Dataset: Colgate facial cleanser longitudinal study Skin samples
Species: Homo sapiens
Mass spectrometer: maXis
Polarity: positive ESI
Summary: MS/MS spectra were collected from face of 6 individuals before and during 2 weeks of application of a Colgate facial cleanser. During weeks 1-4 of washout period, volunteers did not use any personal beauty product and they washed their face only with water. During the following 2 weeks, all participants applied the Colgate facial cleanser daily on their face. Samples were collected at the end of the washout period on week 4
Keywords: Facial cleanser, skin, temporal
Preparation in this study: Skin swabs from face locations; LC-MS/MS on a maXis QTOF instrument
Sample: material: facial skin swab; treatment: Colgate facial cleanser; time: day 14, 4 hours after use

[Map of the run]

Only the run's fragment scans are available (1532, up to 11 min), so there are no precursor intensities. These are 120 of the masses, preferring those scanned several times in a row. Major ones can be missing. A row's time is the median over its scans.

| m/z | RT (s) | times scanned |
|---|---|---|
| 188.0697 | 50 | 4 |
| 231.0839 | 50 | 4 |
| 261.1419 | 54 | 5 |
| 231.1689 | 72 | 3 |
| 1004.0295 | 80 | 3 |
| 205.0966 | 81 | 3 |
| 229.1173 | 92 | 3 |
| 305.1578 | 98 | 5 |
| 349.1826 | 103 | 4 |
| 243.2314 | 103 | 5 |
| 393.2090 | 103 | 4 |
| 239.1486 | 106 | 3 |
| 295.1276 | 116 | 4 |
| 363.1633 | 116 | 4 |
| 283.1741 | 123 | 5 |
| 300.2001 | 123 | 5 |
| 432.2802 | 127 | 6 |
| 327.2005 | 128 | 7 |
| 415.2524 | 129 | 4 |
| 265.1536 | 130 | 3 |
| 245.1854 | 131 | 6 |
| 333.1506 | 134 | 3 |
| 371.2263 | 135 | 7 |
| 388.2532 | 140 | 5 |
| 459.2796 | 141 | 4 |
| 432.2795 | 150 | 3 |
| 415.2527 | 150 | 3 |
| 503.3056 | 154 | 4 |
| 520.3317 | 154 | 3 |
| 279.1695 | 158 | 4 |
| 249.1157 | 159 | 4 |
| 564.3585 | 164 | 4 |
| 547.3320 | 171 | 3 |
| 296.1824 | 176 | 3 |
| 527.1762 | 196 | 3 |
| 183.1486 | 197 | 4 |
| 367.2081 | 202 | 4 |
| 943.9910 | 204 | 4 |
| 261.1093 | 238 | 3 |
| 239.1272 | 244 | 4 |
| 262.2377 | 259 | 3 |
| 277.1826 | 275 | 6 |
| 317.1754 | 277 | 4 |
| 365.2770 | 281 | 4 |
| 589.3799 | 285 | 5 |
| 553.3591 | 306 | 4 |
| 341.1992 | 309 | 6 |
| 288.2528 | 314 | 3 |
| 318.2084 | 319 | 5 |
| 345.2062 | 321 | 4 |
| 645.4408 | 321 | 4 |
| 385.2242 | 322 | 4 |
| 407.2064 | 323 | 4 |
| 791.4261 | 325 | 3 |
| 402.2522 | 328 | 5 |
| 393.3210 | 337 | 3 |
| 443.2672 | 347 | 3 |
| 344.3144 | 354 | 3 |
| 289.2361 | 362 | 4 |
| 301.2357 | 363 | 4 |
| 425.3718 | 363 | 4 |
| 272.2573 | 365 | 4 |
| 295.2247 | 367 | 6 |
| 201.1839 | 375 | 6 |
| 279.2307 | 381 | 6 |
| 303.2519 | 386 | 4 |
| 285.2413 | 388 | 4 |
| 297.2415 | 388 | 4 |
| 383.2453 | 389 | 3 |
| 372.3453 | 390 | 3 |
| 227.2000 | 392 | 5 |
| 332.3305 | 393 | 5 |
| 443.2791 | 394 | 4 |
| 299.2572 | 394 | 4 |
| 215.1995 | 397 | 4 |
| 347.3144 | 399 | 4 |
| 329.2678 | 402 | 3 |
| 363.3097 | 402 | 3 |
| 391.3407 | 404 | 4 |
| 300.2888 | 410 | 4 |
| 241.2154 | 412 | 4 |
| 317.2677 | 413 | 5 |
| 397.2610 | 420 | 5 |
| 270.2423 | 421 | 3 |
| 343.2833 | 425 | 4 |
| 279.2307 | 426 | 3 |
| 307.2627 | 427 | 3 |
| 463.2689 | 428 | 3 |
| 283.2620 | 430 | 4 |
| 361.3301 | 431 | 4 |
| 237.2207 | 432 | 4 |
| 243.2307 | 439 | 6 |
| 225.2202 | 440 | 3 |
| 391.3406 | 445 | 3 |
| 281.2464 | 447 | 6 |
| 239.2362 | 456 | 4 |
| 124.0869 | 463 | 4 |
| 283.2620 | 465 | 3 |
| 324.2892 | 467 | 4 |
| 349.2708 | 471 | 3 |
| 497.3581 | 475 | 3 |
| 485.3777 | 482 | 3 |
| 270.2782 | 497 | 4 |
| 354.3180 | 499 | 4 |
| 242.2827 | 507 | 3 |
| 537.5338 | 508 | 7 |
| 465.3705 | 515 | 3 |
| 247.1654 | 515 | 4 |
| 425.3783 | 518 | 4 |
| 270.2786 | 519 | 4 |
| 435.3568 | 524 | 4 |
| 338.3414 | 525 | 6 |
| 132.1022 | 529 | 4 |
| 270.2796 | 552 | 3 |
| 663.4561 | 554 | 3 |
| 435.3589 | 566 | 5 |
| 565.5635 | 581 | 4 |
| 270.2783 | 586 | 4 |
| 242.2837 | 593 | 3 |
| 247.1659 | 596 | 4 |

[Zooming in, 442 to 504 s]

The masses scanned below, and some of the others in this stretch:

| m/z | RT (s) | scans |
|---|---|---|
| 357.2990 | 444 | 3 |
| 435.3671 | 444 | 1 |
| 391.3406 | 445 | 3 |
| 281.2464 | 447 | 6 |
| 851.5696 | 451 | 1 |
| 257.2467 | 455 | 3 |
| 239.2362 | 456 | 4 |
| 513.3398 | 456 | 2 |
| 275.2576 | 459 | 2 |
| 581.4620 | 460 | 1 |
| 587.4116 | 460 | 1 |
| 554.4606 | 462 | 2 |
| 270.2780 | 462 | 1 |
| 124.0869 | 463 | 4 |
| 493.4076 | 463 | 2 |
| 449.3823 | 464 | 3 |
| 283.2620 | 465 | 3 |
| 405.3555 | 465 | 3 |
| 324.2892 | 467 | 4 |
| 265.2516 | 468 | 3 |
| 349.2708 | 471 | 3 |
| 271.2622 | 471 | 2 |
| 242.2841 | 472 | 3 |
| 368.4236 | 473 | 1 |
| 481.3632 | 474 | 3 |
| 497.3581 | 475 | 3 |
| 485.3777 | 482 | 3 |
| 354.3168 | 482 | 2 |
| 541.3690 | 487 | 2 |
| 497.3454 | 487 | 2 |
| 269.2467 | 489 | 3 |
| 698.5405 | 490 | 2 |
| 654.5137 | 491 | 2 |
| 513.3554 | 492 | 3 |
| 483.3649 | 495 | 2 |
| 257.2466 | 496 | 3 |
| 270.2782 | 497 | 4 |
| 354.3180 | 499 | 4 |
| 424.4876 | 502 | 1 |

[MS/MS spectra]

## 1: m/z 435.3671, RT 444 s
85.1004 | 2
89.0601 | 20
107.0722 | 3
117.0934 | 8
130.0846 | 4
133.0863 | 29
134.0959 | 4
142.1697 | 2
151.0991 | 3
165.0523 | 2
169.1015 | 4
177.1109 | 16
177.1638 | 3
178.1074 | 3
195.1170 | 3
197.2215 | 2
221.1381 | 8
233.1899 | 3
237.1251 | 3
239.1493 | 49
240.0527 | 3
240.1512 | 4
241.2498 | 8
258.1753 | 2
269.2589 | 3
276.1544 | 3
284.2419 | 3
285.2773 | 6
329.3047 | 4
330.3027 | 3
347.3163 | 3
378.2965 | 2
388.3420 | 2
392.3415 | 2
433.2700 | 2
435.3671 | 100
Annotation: Likely formula C24H50O6 ([M+H]+, ion C24H51O6+). Confidence 0.93.
Assigned peaks:
- m/z 85.1004 C6H13+
- m/z 177.1638 C13H21+
- m/z 233.1899 C16H25O+
- m/z 239.1493 C10H23O6+
- m/z 285.2773 C18H37O2+
- m/z 329.3047 C20H41O3+
- m/z 347.3163 C20H43O4+ (C4H8O2 lost)
- m/z 435.3671 C24H51O6+ precursor
Possible structures for C24H50O6 [M+H]+ (probability):
- CCCCCCCCCCCCCCOCCOCCOCCOCCOCCO (47%)
- other (53%)

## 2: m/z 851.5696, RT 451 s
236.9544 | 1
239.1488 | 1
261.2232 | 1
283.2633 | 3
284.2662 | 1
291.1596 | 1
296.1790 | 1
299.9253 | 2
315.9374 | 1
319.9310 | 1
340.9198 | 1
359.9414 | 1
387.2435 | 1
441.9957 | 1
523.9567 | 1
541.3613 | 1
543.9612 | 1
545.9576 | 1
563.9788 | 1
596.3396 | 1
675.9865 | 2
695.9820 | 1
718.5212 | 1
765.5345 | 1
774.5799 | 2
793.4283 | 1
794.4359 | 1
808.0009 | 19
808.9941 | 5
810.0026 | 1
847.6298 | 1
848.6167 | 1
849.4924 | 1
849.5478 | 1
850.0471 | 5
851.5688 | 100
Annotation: Best ion formula, uncertain: C42H84NaO15+. This ion alone may not settle the call.

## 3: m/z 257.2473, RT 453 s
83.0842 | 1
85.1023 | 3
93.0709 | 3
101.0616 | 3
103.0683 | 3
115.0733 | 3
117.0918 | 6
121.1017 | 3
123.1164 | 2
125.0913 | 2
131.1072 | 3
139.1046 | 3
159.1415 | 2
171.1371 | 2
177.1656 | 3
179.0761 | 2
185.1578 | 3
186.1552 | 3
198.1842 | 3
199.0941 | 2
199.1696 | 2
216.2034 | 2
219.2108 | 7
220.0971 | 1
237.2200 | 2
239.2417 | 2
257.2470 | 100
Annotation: Likely formula C16H32O2 ([M+H]+, ion C16H33O2+).

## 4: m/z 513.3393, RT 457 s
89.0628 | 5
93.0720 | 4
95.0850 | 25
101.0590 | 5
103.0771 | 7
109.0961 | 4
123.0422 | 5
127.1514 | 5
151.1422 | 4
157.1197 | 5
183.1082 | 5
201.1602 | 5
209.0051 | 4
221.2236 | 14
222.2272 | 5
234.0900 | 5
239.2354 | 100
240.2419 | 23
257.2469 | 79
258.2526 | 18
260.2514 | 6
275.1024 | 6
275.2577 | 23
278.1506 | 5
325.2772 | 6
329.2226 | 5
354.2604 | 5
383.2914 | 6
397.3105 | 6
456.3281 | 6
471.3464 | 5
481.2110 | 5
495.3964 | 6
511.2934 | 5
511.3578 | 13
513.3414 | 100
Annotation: Best ion formula, uncertain: C28H49O8+. This scan alone may not settle the call. Confidence 0.74.
Assigned peaks:
- m/z 95.0850 C7H11+
- m/z 101.0590 C5H9O2+
- m/z 239.2354 C16H31O+
- m/z 257.2469 C16H33O2+
- m/z 275.2577 C16H35O3+
- m/z 383.2914 C26H39O2+
- m/z 397.3105 C27H41O2+
- m/z 513.3414 C28H49O8+ precursor
Possible structures for C28H48O8 [M+H]+ (probability):
- CCCCCCCCCCCCCCCC(=O)OCC(O)C1OC(=O)C2(CCC(OC(C)C)O2)C1=O (27%)
- other (73%)

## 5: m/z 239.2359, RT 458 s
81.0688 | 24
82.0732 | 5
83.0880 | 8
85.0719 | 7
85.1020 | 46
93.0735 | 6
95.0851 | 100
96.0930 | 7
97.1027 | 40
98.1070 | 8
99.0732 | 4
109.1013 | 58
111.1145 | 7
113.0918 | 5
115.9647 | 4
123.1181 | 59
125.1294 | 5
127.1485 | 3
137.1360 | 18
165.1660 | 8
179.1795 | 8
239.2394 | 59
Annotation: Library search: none. No confident formula. By mass alone: 109.1013 C8H13+, 95.0851 C7H11+, 85.1020 C6H13+.

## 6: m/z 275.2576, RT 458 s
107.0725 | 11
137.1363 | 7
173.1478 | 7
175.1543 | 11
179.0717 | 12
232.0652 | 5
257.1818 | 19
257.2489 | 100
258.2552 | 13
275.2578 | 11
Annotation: Best ion formula, uncertain: C16H35O3+. This scan alone may not settle the call. Confidence 0.71.
Assigned peaks:
- m/z 257.2489 C16H33O2+ (H2O lost)
- m/z 275.2578 C16H35O3+ precursor

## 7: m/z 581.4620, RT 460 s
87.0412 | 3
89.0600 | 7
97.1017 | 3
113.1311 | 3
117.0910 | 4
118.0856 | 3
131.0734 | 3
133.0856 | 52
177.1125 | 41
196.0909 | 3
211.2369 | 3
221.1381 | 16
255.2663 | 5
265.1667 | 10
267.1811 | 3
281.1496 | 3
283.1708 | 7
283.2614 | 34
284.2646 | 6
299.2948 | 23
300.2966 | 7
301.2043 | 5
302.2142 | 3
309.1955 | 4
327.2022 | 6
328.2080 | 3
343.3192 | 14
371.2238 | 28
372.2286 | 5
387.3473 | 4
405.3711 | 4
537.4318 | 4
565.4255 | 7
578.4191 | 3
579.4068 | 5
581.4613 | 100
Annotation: Likely formula C31H64O9 ([M+H]+, ion C31H65O9+). Confidence 0.81.
Assigned peaks:
- m/z 97.1017 C7H13+
- m/z 113.1311 C8H17+
- m/z 117.0910 C6H13O2+
- m/z 255.2663 C17H35O+
- m/z 267.1811 C12H27O6+
- m/z 283.2614 C18H35O2+
- m/z 299.2948 C19H39O2+
- m/z 327.2022 C14H31O8+
- m/z 343.3192 C21H43O3+
- m/z 387.3473 C23H47O4+
- m/z 537.4318 C29H61O8+ (C2H4O lost)
- m/z 581.4613 C31H65O9+ precursor
Possible structures for C31H64O9 [M+H]+ (probability):
- CCCCCCCCCCCCCCCOCCOCCOCCOCCOCCOCCOCCOCCO (31%)
- other (69%)

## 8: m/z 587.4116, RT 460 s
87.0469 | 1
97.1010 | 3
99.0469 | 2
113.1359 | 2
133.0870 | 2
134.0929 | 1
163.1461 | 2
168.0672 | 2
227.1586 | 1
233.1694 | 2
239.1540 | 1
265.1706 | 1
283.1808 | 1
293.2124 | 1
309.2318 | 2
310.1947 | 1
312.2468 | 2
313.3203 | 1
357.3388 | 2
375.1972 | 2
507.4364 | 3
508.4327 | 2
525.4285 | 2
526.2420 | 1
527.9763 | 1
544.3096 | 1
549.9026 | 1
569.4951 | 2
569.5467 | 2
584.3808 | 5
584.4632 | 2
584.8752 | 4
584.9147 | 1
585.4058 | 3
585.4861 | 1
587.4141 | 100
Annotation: Best ion formula, uncertain: C30H60NaO9+. This scan alone may not settle the call.

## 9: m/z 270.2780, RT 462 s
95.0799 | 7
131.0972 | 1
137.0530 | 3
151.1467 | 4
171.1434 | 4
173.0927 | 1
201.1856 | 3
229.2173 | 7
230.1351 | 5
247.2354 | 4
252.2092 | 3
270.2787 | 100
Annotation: Best ion formula, uncertain: C17H36NO+. This scan alone may not settle the call.

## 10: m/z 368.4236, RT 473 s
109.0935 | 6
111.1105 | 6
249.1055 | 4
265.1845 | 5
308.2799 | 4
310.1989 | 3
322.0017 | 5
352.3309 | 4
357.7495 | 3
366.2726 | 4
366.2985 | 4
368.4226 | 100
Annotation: Best ion formula, uncertain: C25H54N+.

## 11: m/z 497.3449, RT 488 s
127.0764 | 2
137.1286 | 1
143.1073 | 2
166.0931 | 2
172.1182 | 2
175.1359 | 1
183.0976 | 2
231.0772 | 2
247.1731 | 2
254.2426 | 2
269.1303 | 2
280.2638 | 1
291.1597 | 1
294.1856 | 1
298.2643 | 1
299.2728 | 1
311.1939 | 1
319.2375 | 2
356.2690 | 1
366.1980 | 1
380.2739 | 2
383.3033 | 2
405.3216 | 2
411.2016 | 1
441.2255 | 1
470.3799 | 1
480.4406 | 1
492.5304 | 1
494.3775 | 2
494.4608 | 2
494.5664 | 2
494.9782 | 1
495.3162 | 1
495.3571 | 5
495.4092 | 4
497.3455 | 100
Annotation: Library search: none. No confident formula. By mass alone: 172.1182 C6H14N5O+, 143.1073 C8H15O2+, 127.0764 C7H11O2+.

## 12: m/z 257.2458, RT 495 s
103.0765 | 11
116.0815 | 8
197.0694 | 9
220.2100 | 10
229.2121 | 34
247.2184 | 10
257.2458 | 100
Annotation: The ion is C16H33O2+. This scan alone may not settle the call.

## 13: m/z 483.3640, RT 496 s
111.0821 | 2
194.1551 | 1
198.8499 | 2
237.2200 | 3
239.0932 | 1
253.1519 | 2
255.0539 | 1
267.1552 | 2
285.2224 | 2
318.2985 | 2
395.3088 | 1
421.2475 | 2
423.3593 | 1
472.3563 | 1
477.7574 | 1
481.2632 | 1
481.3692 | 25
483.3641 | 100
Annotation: Best ion formula, uncertain: C28H51O6+. This scan alone may not settle the call.

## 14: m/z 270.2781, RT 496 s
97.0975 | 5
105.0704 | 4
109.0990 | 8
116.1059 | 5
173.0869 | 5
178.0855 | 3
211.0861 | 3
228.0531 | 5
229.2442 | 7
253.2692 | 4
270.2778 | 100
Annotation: Best ion formula, uncertain: C17H36NO+.

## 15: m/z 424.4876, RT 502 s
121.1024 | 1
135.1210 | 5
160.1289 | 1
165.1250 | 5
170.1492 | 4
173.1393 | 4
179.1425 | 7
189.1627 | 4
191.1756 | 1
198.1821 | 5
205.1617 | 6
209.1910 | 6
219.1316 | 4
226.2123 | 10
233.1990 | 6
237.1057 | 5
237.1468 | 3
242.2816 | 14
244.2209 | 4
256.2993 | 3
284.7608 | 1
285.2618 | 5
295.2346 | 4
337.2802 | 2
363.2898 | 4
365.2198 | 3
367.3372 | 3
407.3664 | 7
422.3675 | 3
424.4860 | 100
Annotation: Best ion formula, uncertain: C29H62N+.

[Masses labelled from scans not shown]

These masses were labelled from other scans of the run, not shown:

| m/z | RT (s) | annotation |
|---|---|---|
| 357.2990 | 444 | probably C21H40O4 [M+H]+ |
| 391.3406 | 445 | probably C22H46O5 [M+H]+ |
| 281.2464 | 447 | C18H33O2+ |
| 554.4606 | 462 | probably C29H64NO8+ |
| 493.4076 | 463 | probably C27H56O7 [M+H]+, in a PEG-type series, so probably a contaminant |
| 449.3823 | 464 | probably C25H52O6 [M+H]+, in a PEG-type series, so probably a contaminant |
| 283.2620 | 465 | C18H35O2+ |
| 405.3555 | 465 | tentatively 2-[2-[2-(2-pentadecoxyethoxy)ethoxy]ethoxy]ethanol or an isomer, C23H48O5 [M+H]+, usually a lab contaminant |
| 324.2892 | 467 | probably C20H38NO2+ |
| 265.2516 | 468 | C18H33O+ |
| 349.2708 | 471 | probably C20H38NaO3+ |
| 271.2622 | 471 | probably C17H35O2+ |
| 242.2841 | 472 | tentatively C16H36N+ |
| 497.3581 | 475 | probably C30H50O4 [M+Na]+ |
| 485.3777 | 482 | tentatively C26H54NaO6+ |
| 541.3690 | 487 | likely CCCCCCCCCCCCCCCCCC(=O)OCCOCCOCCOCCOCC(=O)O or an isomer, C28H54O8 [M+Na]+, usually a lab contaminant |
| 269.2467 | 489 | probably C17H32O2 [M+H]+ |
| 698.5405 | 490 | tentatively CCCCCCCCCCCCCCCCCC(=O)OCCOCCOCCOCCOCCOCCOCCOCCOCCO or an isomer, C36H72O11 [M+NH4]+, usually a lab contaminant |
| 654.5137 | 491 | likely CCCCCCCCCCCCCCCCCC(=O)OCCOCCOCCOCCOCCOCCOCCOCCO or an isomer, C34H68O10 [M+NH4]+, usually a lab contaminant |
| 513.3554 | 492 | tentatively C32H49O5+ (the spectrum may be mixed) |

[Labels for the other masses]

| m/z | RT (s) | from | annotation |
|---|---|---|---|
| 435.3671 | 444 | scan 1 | probably C24H50O6 [M+H]+ |
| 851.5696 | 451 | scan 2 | tentatively C42H84NaO15+ |
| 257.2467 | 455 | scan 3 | probably C16H32O2 [M+H]+ |
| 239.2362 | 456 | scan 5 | not assigned |
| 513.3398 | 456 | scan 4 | tentatively C28H49O8+ |
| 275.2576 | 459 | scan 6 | tentatively C16H35O3+ |
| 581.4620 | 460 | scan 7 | probably C31H64O9 [M+H]+, in a PEG-type series, so probably a contaminant |
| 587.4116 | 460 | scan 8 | tentatively C30H60NaO9+ |
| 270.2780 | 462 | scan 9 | tentatively C17H36NO+ |
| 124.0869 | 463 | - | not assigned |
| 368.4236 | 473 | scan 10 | tentatively C25H54N+ |
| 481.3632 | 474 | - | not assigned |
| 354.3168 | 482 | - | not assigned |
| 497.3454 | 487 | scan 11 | not assigned |
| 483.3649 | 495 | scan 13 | tentatively C28H51O6+ |
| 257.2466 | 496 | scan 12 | probably C16H33O2+ |
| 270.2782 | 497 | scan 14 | tentatively C17H36NO+ |
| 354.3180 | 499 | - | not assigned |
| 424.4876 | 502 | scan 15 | tentatively C29H62N+ |